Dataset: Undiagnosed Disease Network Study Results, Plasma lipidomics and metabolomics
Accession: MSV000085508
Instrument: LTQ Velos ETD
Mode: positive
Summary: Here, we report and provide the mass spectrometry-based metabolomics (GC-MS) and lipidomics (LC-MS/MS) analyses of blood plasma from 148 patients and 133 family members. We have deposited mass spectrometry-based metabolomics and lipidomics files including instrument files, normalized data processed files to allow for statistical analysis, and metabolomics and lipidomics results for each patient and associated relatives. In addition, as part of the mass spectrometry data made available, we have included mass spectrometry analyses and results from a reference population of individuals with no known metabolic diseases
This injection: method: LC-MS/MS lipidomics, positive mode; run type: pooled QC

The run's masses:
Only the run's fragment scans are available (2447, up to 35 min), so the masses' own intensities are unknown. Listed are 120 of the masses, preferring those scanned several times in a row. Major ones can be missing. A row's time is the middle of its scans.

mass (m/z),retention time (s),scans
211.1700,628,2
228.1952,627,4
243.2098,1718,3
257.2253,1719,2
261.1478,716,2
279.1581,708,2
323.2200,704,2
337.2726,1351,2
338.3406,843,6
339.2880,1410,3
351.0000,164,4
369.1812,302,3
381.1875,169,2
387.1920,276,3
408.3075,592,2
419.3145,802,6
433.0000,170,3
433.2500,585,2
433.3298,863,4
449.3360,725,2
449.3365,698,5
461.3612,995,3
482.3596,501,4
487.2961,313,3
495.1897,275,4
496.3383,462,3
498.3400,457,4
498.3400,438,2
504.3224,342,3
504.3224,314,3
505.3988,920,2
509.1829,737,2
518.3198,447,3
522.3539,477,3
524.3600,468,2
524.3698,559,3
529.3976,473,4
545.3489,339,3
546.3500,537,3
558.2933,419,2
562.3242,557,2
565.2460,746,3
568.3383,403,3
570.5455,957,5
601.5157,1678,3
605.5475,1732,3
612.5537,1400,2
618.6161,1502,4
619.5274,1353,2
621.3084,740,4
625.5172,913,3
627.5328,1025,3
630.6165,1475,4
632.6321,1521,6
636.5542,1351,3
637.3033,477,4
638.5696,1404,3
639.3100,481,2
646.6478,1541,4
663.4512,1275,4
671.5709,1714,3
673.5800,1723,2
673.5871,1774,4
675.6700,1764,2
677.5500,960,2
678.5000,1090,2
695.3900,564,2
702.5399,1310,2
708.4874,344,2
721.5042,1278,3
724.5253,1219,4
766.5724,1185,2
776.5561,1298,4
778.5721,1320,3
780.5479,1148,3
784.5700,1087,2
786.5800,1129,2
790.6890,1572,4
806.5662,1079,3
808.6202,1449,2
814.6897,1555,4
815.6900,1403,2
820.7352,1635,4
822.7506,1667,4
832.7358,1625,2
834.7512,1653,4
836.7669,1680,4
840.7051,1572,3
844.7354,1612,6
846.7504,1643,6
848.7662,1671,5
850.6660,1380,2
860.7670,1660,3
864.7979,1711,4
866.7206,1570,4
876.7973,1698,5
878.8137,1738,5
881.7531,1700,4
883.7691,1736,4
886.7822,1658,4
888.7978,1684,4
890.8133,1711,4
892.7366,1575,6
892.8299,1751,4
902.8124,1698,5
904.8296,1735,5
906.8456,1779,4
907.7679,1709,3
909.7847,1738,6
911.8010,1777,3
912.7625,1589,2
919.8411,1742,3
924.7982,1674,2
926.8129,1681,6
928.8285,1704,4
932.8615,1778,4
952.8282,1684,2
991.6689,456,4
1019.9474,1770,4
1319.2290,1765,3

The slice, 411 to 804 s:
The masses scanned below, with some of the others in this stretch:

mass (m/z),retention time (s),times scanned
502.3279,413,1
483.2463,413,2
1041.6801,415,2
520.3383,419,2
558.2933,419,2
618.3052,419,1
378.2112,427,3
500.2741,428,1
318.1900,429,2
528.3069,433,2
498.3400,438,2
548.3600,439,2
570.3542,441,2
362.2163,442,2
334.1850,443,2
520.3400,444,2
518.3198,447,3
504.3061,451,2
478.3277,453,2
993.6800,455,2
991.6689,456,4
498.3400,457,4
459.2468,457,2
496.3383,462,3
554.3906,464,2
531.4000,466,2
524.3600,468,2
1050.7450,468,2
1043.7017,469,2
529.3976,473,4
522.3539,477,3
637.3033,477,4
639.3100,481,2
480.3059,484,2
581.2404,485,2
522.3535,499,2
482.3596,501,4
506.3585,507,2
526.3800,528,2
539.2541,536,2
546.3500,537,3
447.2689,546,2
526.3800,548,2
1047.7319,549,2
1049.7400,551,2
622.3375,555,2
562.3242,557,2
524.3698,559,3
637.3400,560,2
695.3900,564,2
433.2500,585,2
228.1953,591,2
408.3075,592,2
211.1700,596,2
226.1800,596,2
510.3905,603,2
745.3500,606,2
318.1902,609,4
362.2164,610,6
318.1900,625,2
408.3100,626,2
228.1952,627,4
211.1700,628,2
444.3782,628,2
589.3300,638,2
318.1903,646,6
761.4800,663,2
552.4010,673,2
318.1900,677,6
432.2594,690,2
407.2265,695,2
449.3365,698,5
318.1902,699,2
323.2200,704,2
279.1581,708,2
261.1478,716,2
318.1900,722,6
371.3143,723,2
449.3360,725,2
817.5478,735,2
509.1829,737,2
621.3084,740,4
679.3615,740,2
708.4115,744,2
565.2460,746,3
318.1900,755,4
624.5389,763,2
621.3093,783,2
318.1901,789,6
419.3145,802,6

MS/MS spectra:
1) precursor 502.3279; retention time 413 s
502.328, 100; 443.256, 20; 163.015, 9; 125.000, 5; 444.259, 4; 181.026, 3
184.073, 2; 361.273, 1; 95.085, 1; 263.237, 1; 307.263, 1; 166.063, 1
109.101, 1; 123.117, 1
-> Likely the lipid LPC O-18:4 (C26H48NO6P, [M+H]+). (p = 0.87).
Annotated peaks: 95.085 = C7H11+; 125.000 = C2H6O4P+; 163.015 = C5H8O4P+; 181.026 = C5H10O5P+; 184.073 = C5H15NO4P+; 263.237 = C18H31O+; 361.273 = C23H37O3+; 443.256 = C23H40O6P+ loss of C3H9N; 502.328 = C26H49NO6P+ (precursor)

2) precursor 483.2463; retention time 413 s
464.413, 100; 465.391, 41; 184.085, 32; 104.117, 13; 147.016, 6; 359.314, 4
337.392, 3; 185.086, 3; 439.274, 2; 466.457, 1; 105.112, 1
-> Best ion formula, uncertain: C23H41NaO7P+. Another ion of the same compound would help confirm this.

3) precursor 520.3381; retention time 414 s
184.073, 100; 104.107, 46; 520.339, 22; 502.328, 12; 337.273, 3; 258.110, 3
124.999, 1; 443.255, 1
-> [M+H]+ of LPC 18:2, C26H50NO7P (rule-based lipid annotation).
Annotated peaks: 104.107 = C5H14NO+; 184.073 = C5H15NO4P+; 502.328 = C26H49NO6P+ loss of H2O; 520.339 = C26H51NO7P+ (precursor)

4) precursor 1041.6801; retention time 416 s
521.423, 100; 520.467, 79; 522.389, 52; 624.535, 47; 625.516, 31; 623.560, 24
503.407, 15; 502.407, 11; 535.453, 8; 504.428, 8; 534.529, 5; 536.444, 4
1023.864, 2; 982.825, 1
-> Best ion formula, uncertain: C52H101N2O14P2+. The selected precursor is its M+2 isotope peak.

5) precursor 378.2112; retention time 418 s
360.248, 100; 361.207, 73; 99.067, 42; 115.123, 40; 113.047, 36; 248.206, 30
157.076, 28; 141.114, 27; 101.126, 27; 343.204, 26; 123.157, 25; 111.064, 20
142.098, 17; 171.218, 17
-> Low-mass fragments fit 157.076 C10H9N2+, 115.123 C6H15N2+.

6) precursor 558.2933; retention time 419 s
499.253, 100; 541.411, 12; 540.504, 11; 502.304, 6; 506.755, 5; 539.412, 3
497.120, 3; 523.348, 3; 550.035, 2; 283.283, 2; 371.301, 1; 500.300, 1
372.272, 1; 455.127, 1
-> Appears at about the same time as scan 3, and together they fit one molecule, C26H50NO7P, as [M+H]+ there and [M+K]+ here. That would make the ion C26H50KNO7P+.

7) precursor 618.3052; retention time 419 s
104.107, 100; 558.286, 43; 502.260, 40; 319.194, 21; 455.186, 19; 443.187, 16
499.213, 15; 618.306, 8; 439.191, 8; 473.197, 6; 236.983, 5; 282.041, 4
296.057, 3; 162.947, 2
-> Mass differences fit C2H4O2 to 558.286. Low-mass fragments fit 104.107 C5H14NO+.

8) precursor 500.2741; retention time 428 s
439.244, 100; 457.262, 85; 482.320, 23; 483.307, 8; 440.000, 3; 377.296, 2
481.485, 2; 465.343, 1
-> Best ion formula, uncertain: C23H44NNaO7P+. This scan alone may not settle the call.

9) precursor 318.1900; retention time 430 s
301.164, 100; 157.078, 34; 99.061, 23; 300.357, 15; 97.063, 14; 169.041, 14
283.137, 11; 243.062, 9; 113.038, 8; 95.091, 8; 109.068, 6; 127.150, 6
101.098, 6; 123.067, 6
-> Best ion formula, uncertain: C15H28NO6+. This scan alone may not settle the call.

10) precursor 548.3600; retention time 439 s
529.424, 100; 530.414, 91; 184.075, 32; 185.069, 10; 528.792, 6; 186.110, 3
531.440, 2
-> Composition C28H53NO7P+; not identified further. The selected precursor is its M+2 isotope peak.

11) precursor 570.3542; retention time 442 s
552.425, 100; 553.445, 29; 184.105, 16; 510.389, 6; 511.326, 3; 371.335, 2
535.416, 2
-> Composition C30H53NO7P+; not identified further. This scan alone may not settle the call. Some main peaks are unassigned, so the spectrum may be mixed.

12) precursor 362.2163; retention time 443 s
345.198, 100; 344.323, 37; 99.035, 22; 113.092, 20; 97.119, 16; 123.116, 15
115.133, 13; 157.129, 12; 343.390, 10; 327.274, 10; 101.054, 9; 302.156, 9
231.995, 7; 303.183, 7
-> Composition C17H32NO7+; not identified further. This scan alone may not settle the call.

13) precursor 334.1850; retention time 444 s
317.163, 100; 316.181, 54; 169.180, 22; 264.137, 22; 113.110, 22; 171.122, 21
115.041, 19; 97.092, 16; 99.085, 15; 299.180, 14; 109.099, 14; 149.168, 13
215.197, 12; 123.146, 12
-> Composition C15H28NO7+; not identified further. This scan alone may not settle the call.

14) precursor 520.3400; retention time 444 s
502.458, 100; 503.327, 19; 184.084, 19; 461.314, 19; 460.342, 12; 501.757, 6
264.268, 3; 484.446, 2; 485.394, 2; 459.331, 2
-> Composition C26H51NO7P+; not identified further. This scan alone may not settle the call. Some main peaks are unassigned, so the spectrum may be mixed.

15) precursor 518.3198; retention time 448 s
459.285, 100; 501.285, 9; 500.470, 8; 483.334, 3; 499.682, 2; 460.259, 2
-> A weak lead: LPC 16:0, C24H50NO7P, [M+Na]+. This scan alone may not settle the call. (p = 0.59)

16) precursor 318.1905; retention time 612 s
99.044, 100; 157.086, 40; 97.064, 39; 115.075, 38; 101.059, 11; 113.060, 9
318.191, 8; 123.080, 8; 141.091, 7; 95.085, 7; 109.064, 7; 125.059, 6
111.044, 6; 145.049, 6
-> C15H28NO6+; most likely C15H24O6 as [M+NH4]+. No structure assigned. (p = 0.93).
Annotated peaks: 95.085 = C7H11+; 97.064 = C6H9O+; 99.044 = C5H7O2+; 101.059 = C5H9O2+; 109.064 = C7H9O+; 111.044 = C6H7O2+; 113.060 = C6H9O2+; 115.075 = C6H11O2+; 123.080 = C8H11O+ loss of C7H17NO5; 125.059 = C7H9O2+ loss of C8H19NO4; 141.091 = C8H13O2+ loss of C7H15NO4; 145.049 = C6H9O4+ loss of C9H19NO2; 157.086 = C8H13O3+ loss of C7H15NO3; 318.191 = C15H28NO6+ (precursor)

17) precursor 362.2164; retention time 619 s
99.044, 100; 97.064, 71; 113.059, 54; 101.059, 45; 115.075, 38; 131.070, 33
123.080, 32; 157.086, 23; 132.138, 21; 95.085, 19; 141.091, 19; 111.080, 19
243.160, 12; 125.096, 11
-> Composition C17H32NO7+; not identified further. (p = 0.97).
Annotated peaks: 95.085 = C7H11+; 97.064 = C6H9O+; 99.044 = C5H7O2+; 101.059 = C5H9O2+; 111.080 = C7H11O+; 113.059 = C6H9O2+; 115.075 = C6H11O2+; 123.080 = C8H11O+; 125.096 = C8H13O+; 131.070 = C6H11O3+; 141.091 = C8H13O2+; 157.086 = C8H13O3+; 243.160 = C16H21NO+•

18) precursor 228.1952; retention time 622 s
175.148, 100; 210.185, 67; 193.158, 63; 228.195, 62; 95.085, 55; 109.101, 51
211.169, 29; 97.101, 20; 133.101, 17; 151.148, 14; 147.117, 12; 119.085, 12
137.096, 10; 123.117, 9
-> Composition C13H26NO2+; not identified further. (p = 1.00).
Annotated peaks: 95.085 = C7H11+ loss of C6H15NO2; 97.101 = C7H13+ loss of C6H13NO2; 109.101 = C8H13+ loss of C5H13NO2; 119.085 = C9H11+; 123.117 = C9H15+ loss of C4H11NO2; 133.101 = C10H13+; 147.117 = C11H15+; 151.148 = C11H19+ loss of C2H7NO2; 175.148 = C13H19+ loss of 2 H2O + NH3; 193.158 = C13H21O+ loss of H2O + NH3; 210.185 = C13H24NO+ loss of H2O; 211.169 = C13H23O2+ loss of NH3; 228.195 = C13H26NO2+ (precursor)

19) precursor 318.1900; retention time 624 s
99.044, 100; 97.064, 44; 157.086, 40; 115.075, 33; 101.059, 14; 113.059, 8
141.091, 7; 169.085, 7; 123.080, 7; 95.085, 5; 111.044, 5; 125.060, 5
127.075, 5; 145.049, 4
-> Composition C15H28NO6+; not identified further. (p = 0.98).
Annotated peaks: 95.085 = C7H11+; 97.064 = C6H9O+; 99.044 = C5H7O2+; 101.059 = C5H9O2+; 111.044 = C6H7O2+; 113.059 = C6H9O2+; 115.075 = C6H11O2+; 123.080 = C8H11O+ loss of C7H17NO5; 125.060 = C7H9O2+ loss of C8H19NO4; 127.075 = C7H11O2+ loss of C8H17NO4; 141.091 = C8H13O2+ loss of C7H15NO4; 145.049 = C6H9O4+ loss of C9H19NO2; 157.086 = C8H13O3+ loss of C7H15NO3; 169.085 = C9H13O3+ loss of C6H15NO3

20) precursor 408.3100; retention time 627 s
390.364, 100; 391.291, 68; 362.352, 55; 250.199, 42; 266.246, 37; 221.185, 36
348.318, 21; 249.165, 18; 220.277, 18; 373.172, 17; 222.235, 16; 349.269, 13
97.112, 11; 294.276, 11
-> Best ion formula, uncertain: C24H42NO4+.

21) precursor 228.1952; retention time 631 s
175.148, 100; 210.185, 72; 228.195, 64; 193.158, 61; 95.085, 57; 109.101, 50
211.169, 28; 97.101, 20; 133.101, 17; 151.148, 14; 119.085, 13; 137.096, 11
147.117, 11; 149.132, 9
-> Composition C13H26NO2+; not identified further. (p = 1.00).
Annotated peaks: 95.085 = C7H11+ loss of C6H15NO2; 97.101 = C7H13+ loss of C6H13NO2; 109.101 = C8H13+ loss of C5H13NO2; 119.085 = C9H11+; 133.101 = C10H13+; 147.117 = C11H15+; 149.132 = C11H17+; 151.148 = C11H19+ loss of C2H7NO2; 175.148 = C13H19+ loss of 2 H2O + NH3; 193.158 = C13H21O+ loss of H2O + NH3; 210.185 = C13H24NO+ loss of H2O; 211.169 = C13H23O2+ loss of NH3; 228.195 = C13H26NO2+ (precursor)

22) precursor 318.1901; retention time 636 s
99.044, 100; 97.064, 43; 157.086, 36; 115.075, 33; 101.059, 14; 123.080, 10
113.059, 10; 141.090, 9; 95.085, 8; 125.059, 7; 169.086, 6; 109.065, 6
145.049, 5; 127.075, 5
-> Composition C15H28NO6+; not identified further. (p = 0.99).
Annotated peaks: 95.085 = C7H11+; 97.064 = C6H9O+; 99.044 = C5H7O2+; 101.059 = C5H9O2+; 109.065 = C7H9O+; 113.059 = C6H9O2+; 115.075 = C6H11O2+; 123.080 = C8H11O+ loss of C7H17NO5; 125.059 = C7H9O2+ loss of C8H19NO4; 127.075 = C7H11O2+ loss of C8H17NO4; 141.090 = C8H13O2+ loss of C7H15NO4; 145.049 = C6H9O4+ loss of C9H19NO2; 157.086 = C8H13O3+ loss of C7H15NO3; 169.086 = C9H13O3+ loss of C6H15NO3

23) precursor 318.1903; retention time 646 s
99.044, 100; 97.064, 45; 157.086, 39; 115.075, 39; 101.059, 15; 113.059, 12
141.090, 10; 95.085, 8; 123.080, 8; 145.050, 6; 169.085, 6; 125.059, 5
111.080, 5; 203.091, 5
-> Composition C15H28NO6+; not identified further. (p = 0.99).
Annotated peaks: 95.085 = C7H11+; 97.064 = C6H9O+; 99.044 = C5H7O2+; 101.059 = C5H9O2+; 111.080 = C7H11O+; 113.059 = C6H9O2+; 115.075 = C6H11O2+; 123.080 = C8H11O+ loss of C7H17NO5; 125.059 = C7H9O2+ loss of C8H19NO4; 141.090 = C8H13O2+ loss of C7H15NO4; 145.050 = C6H9O4+ loss of C9H19NO2; 157.086 = C8H13O3+ loss of C7H15NO3; 169.085 = C9H13O3+ loss of C6H15NO3; 203.091 = C9H15O5+ loss of C6H13NO

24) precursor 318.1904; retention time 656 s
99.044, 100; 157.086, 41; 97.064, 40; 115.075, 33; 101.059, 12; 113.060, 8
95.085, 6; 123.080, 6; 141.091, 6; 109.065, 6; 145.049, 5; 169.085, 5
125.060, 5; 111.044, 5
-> Composition C15H28NO6+; not identified further. (p = 0.99).
Annotated peaks: 95.085 = C7H11+; 97.064 = C6H9O+; 99.044 = C5H7O2+; 101.059 = C5H9O2+; 109.065 = C7H9O+; 111.044 = C6H7O2+; 113.060 = C6H9O2+; 115.075 = C6H11O2+; 123.080 = C8H11O+ loss of C7H17NO5; 125.060 = C7H9O2+ loss of C8H19NO4; 141.091 = C8H13O2+ loss of C7H15NO4; 145.049 = C6H9O4+ loss of C9H19NO2; 157.086 = C8H13O3+ loss of C7H15NO3; 169.085 = C9H13O3+ loss of C6H15NO3

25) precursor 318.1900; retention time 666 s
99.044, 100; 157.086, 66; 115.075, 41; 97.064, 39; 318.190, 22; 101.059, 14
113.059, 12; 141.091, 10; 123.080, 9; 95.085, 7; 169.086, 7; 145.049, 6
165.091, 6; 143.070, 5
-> C15H28NO6+; most likely C15H24O6 as [M+NH4]+. No structure assigned. (p = 0.93).
Annotated peaks: 95.085 = C7H11+; 97.064 = C6H9O+; 99.044 = C5H7O2+; 101.059 = C5H9O2+; 113.059 = C6H9O2+; 115.075 = C6H11O2+; 123.080 = C8H11O+ loss of C7H17NO5; 141.091 = C8H13O2+ loss of C7H15NO4; 143.070 = C7H11O3+ loss of C8H17NO3; 145.049 = C6H9O4+ loss of C9H19NO2; 157.086 = C8H13O3+ loss of C7H15NO3; 165.091 = C10H13O2+; 169.086 = C9H13O3+ loss of C6H15NO3; 318.190 = C15H28NO6+ (precursor)

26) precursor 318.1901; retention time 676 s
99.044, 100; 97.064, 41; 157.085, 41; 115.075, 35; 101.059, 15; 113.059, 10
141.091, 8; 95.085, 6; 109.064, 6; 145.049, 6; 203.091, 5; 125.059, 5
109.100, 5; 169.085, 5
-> Composition C15H28NO6+; not identified further. (p = 0.99).
Annotated peaks: 95.085 = C7H11+; 97.064 = C6H9O+; 99.044 = C5H7O2+; 101.059 = C5H9O2+; 109.064 = C7H9O+; 109.100 = C8H13+; 113.059 = C6H9O2+; 115.075 = C6H11O2+; 125.059 = C7H9O2+ loss of C8H19NO4; 141.091 = C8H13O2+ loss of C7H15NO4; 145.049 = C6H9O4+ loss of C9H19NO2; 157.085 = C8H13O3+ loss of C7H15NO3; 169.085 = C9H13O3+ loss of C6H15NO3; 203.091 = C9H15O5+ loss of C6H13NO

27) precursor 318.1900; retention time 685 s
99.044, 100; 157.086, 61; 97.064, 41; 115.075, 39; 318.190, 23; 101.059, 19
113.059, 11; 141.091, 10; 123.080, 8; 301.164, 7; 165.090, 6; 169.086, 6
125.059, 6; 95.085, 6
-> Composition C15H28NO6+; not identified further. (p = 0.99).
Annotated peaks: 95.085 = C7H11+; 97.064 = C6H9O+; 99.044 = C5H7O2+; 101.059 = C5H9O2+; 113.059 = C6H9O2+; 115.075 = C6H11O2+; 123.080 = C8H11O+ loss of C7H17NO5; 125.059 = C7H9O2+ loss of C8H19NO4; 141.091 = C8H13O2+ loss of C7H15NO4; 157.086 = C8H13O3+ loss of C7H15NO3; 165.090 = C10H13O2+; 169.086 = C9H13O3+ loss of C6H15NO3; 301.164 = C15H25O6+ loss of NH3; 318.190 = C15H28NO6+ (precursor)

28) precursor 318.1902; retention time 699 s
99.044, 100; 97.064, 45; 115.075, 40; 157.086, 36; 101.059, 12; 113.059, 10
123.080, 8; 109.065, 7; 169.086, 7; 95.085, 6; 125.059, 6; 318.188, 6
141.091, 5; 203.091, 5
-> Composition C15H28NO6+; not identified further. (p = 0.98).
Annotated peaks: 95.085 = C7H11+; 97.064 = C6H9O+; 99.044 = C5H7O2+; 101.059 = C5H9O2+; 109.065 = C7H9O+; 113.059 = C6H9O2+; 115.075 = C6H11O2+; 123.080 = C8H11O+ loss of C7H17NO5; 125.059 = C7H9O2+ loss of C8H19NO4; 141.091 = C8H13O2+ loss of C7H15NO4; 157.086 = C8H13O3+ loss of C7H15NO3; 169.086 = C9H13O3+ loss of C6H15NO3; 203.091 = C9H15O5+ loss of C6H13NO; 318.188 = C15H28NO6+ (precursor)

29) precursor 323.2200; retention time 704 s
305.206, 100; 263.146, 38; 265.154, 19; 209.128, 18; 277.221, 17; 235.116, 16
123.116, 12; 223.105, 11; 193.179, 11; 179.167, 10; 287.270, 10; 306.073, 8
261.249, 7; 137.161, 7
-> Best ion formula, uncertain: C19H31O4+.

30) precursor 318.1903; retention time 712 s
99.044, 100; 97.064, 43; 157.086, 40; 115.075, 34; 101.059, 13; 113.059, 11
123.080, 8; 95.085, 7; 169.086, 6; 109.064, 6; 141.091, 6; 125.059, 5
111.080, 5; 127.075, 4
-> C15H28NO6+; most likely C15H24O6 as [M+NH4]+. No structure assigned. (p = 0.93).
Annotated peaks: 95.085 = C7H11+; 97.064 = C6H9O+; 99.044 = C5H7O2+; 101.059 = C5H9O2+; 109.064 = C7H9O+; 111.080 = C7H11O+; 113.059 = C6H9O2+; 115.075 = C6H11O2+; 123.080 = C8H11O+ loss of C7H17NO5; 125.059 = C7H9O2+ loss of C8H19NO4; 127.075 = C7H11O2+ loss of C8H17NO4; 141.091 = C8H13O2+ loss of C7H15NO4; 157.086 = C8H13O3+ loss of C7H15NO3; 169.086 = C9H13O3+ loss of C6H15NO3

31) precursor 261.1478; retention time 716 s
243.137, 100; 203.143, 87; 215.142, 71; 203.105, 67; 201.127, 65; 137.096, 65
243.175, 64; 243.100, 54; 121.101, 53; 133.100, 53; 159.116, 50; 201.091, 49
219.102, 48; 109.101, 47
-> Composition C16H21O3+; not identified further. (p = 0.98).
Annotated peaks: 109.101 = C8H13+ loss of C8H8O3; 121.101 = C9H13+ loss of C7H8O3; 133.100 = C10H13+ loss of C6H8O3; 137.096 = C9H13O+ loss of C7H8O2; 159.116 = C12H15+ loss of C4H6O3; 201.091 = C13H13O2+ loss of C3H8O; 201.127 = C14H17O+ loss of C2H4O2; 203.143 = C14H19O+ loss of C2H2O2; 215.142 = C15H19O+ loss of CH2O2; 219.102 = C13H15O3+ loss of C3H6; 243.137 = C16H19O2+ loss of H2O

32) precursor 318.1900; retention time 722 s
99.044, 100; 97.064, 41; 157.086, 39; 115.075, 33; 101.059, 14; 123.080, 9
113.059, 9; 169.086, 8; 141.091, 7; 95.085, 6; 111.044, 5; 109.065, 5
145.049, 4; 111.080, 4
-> Composition C15H28NO6+; not identified further. (p = 0.99).
Annotated peaks: 95.085 = C7H11+; 97.064 = C6H9O+; 99.044 = C5H7O2+; 101.059 = C5H9O2+; 109.065 = C7H9O+; 111.044 = C6H7O2+; 111.080 = C7H11O+; 113.059 = C6H9O2+; 115.075 = C6H11O2+; 123.080 = C8H11O+ loss of C7H17NO5; 141.091 = C8H13O2+ loss of C7H15NO4; 145.049 = C6H9O4+ loss of C9H19NO2; 157.086 = C8H13O3+ loss of C7H15NO3; 169.086 = C9H13O3+ loss of C6H15NO3

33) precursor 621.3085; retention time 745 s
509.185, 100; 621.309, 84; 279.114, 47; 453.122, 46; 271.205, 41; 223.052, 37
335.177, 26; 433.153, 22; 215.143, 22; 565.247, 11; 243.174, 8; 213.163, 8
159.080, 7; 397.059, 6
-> C33H51O7P2+; most likely C33H50O7P2 as [M+H]+. No structure assigned. (p = 0.96).
Annotated peaks: 159.080 = C11H11O+; 213.163 = C16H21+; 215.143 = C15H19O+; 223.052 = C11H12O3P+; 243.174 = C17H23O+; 271.205 = C19H27O+; 279.114 = C15H20O3P+; 335.177 = C19H28O3P+; 397.059 = C17H19O7P2+; 433.153 = C19H31O7P2+ loss of C14H20; 453.122 = C21H27O7P2+ loss of C12H24; 509.185 = C25H35O7P2+ loss of C8H16; 565.247 = C29H43O7P2+ loss of C4H8; 621.309 = C33H51O7P2+ (precursor)

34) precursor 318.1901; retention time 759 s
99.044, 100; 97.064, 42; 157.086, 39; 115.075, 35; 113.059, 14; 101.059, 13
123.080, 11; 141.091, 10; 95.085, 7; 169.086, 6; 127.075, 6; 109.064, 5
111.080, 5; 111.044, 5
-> C15H28NO6+; most likely C15H24O6 as [M+NH4]+. No structure assigned. (p = 0.93).
Annotated peaks: 95.085 = C7H11+; 97.064 = C6H9O+; 99.044 = C5H7O2+; 101.059 = C5H9O2+; 109.064 = C7H9O+; 111.044 = C6H7O2+; 111.080 = C7H11O+; 113.059 = C6H9O2+; 115.075 = C6H11O2+; 123.080 = C8H11O+ loss of C7H17NO5; 127.075 = C7H11O2+ loss of C8H17NO4; 141.091 = C8H13O2+ loss of C7H15NO4; 157.086 = C8H13O3+ loss of C7H15NO3; 169.086 = C9H13O3+ loss of C6H15NO3

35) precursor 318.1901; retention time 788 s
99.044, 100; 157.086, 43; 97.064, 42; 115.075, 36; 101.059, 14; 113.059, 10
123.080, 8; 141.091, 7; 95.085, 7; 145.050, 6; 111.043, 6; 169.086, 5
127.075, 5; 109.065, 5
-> C15H28NO6+; most likely C15H24O6 as [M+NH4]+. No structure assigned. (p = 0.93).
Annotated peaks: 95.085 = C7H11+; 97.064 = C6H9O+; 99.044 = C5H7O2+; 101.059 = C5H9O2+; 109.065 = C7H9O+; 111.043 = C6H7O2+; 113.059 = C6H9O2+; 115.075 = C6H11O2+; 123.080 = C8H11O+ loss of C7H17NO5; 127.075 = C7H11O2+ loss of C8H17NO4; 141.091 = C8H13O2+ loss of C7H15NO4; 145.050 = C6H9O4+ loss of C9H19NO2; 157.086 = C8H13O3+ loss of C7H15NO3; 169.086 = C9H13O3+ loss of C6H15NO3

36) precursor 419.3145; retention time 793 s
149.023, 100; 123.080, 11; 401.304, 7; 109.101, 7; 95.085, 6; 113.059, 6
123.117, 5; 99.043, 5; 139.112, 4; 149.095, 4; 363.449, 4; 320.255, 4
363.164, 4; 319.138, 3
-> Composition C26H43O4+; not identified further. (p = 0.99). Class: Benzene and substituted derivatives.
Annotated peaks: 95.085 = C7H11+; 99.043 = C5H7O2+; 109.101 = C8H13+; 113.059 = C6H9O2+; 123.080 = C8H11O+; 123.117 = C9H15+; 139.112 = C9H15O+; 149.023 = C8H5O3+; 401.304 = C26H41O3+ loss of H2O

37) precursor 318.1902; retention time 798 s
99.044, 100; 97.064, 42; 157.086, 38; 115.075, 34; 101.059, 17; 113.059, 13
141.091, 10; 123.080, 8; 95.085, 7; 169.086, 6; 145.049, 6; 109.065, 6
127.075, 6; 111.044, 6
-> Composition C15H28NO6+; not identified further. (p = 0.99).
Annotated peaks: 95.085 = C7H11+; 97.064 = C6H9O+; 99.044 = C5H7O2+; 101.059 = C5H9O2+; 109.065 = C7H9O+; 111.044 = C6H7O2+; 113.059 = C6H9O2+; 115.075 = C6H11O2+; 123.080 = C8H11O+ loss of C7H17NO5; 127.075 = C7H11O2+ loss of C8H17NO4; 141.091 = C8H13O2+ loss of C7H15NO4; 145.049 = C6H9O4+ loss of C9H19NO2; 157.086 = C8H13O3+ loss of C7H15NO3; 169.086 = C9H13O3+ loss of C6H15NO3

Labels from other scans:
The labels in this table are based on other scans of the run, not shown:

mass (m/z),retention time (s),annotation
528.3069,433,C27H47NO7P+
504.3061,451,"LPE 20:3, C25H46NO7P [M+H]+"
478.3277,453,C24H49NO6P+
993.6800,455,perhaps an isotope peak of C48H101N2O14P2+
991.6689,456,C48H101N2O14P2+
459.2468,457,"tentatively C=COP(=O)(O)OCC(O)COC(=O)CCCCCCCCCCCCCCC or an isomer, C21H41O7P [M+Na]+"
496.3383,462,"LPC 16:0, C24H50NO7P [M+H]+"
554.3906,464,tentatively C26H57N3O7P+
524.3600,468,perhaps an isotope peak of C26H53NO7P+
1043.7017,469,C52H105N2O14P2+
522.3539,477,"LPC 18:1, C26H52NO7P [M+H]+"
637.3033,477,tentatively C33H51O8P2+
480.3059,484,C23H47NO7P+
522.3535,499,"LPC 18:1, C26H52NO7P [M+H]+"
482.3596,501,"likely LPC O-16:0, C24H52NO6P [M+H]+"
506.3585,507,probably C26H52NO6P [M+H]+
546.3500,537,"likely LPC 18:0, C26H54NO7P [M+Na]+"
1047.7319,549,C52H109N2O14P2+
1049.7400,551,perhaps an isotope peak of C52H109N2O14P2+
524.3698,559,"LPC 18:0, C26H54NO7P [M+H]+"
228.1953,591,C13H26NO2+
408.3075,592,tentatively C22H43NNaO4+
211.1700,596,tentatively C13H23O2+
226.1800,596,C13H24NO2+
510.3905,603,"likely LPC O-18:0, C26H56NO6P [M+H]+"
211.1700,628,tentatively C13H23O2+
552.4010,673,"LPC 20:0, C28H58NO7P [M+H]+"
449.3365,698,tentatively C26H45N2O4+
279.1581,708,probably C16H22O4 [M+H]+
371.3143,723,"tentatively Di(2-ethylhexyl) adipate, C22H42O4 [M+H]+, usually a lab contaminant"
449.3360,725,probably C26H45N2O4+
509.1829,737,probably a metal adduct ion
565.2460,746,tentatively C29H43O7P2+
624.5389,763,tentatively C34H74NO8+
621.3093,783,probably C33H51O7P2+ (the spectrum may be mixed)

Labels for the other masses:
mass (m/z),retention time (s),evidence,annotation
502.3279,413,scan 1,"likely LPC O-18:4, C26H48NO6P [M+H]+"
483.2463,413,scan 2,tentatively C23H41NaO7P+
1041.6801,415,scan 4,perhaps an isotope peak of C52H101N2O14P2+
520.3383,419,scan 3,"LPC 18:2, C26H50NO7P [M+H]+"
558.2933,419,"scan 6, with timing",probably [M+K]+ of the molecule that gives 520.3383 (LPC 18:2)
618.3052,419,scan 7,unassigned
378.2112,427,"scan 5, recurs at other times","unassigned (perhaps background, or a peak's tail)"
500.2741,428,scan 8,tentatively C23H44NNaO7P+
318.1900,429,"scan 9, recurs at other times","tentatively C15H28NO6+ (perhaps background, or a peak's tail)"
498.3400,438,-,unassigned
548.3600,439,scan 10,perhaps an isotope peak of C28H53NO7P+
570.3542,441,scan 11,probably C30H53NO7P+ (the spectrum may be mixed)
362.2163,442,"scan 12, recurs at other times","probably C17H32NO7+ (perhaps background, or a peak's tail)"
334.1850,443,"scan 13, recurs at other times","probably C15H28NO7+ (perhaps background, or a peak's tail)"
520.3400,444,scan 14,probably C26H51NO7P+ (the spectrum may be mixed)
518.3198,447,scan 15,"tentatively LPC 16:0, C24H50NO7P [M+Na]+"
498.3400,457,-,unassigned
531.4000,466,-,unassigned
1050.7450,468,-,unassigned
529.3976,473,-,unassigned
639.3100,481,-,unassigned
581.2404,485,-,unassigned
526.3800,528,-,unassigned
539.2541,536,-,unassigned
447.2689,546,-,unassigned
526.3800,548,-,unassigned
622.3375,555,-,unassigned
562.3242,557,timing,probably [M+K]+ of the molecule that gives 524.3698 (LPC 18:0)
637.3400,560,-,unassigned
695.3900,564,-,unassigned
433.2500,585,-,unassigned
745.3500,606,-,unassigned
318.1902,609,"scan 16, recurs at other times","probably C15H24O6 [M+NH4]+ (perhaps background, or a peak's tail)"
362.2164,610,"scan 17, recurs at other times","C17H32NO7+ (perhaps background, or a peak's tail)"
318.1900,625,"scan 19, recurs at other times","C15H28NO6+ (perhaps background, or a peak's tail)"
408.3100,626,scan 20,tentatively C24H42NO4+
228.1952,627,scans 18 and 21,C13H26NO2+
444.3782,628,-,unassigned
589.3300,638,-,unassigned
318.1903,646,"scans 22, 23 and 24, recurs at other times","C15H28NO6+ (perhaps background, or a peak's tail)"
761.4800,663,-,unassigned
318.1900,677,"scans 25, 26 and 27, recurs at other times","probably C15H24O6 [M+NH4]+ (perhaps background, or a peak's tail)"
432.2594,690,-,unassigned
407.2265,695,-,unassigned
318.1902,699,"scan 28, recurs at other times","C15H28NO6+ (perhaps background, or a peak's tail)"
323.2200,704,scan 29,tentatively C19H31O4+
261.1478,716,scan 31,C16H21O3+
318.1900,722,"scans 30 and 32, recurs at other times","probably C15H24O6 [M+NH4]+ (perhaps background, or a peak's tail)"
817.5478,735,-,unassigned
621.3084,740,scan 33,probably C33H50O7P2 [M+H]+
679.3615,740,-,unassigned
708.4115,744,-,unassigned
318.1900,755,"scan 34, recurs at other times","probably C15H24O6 [M+NH4]+ (perhaps background, or a peak's tail)"
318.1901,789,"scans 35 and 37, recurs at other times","probably C15H24O6 [M+NH4]+ (perhaps background, or a peak's tail)"
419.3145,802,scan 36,C26H43O4+

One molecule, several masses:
- At 419 s, 2 masses probably come from one molecule, LPC 18:2 (C26H50NO7P): 520.3383 [M+H]+ and 558.2933 [M+K]+.
- At 559 s, 2 masses probably come from one molecule, LPC 18:0 (C26H54NO7P): 524.3698 [M+H]+ and 562.3242 [M+K]+.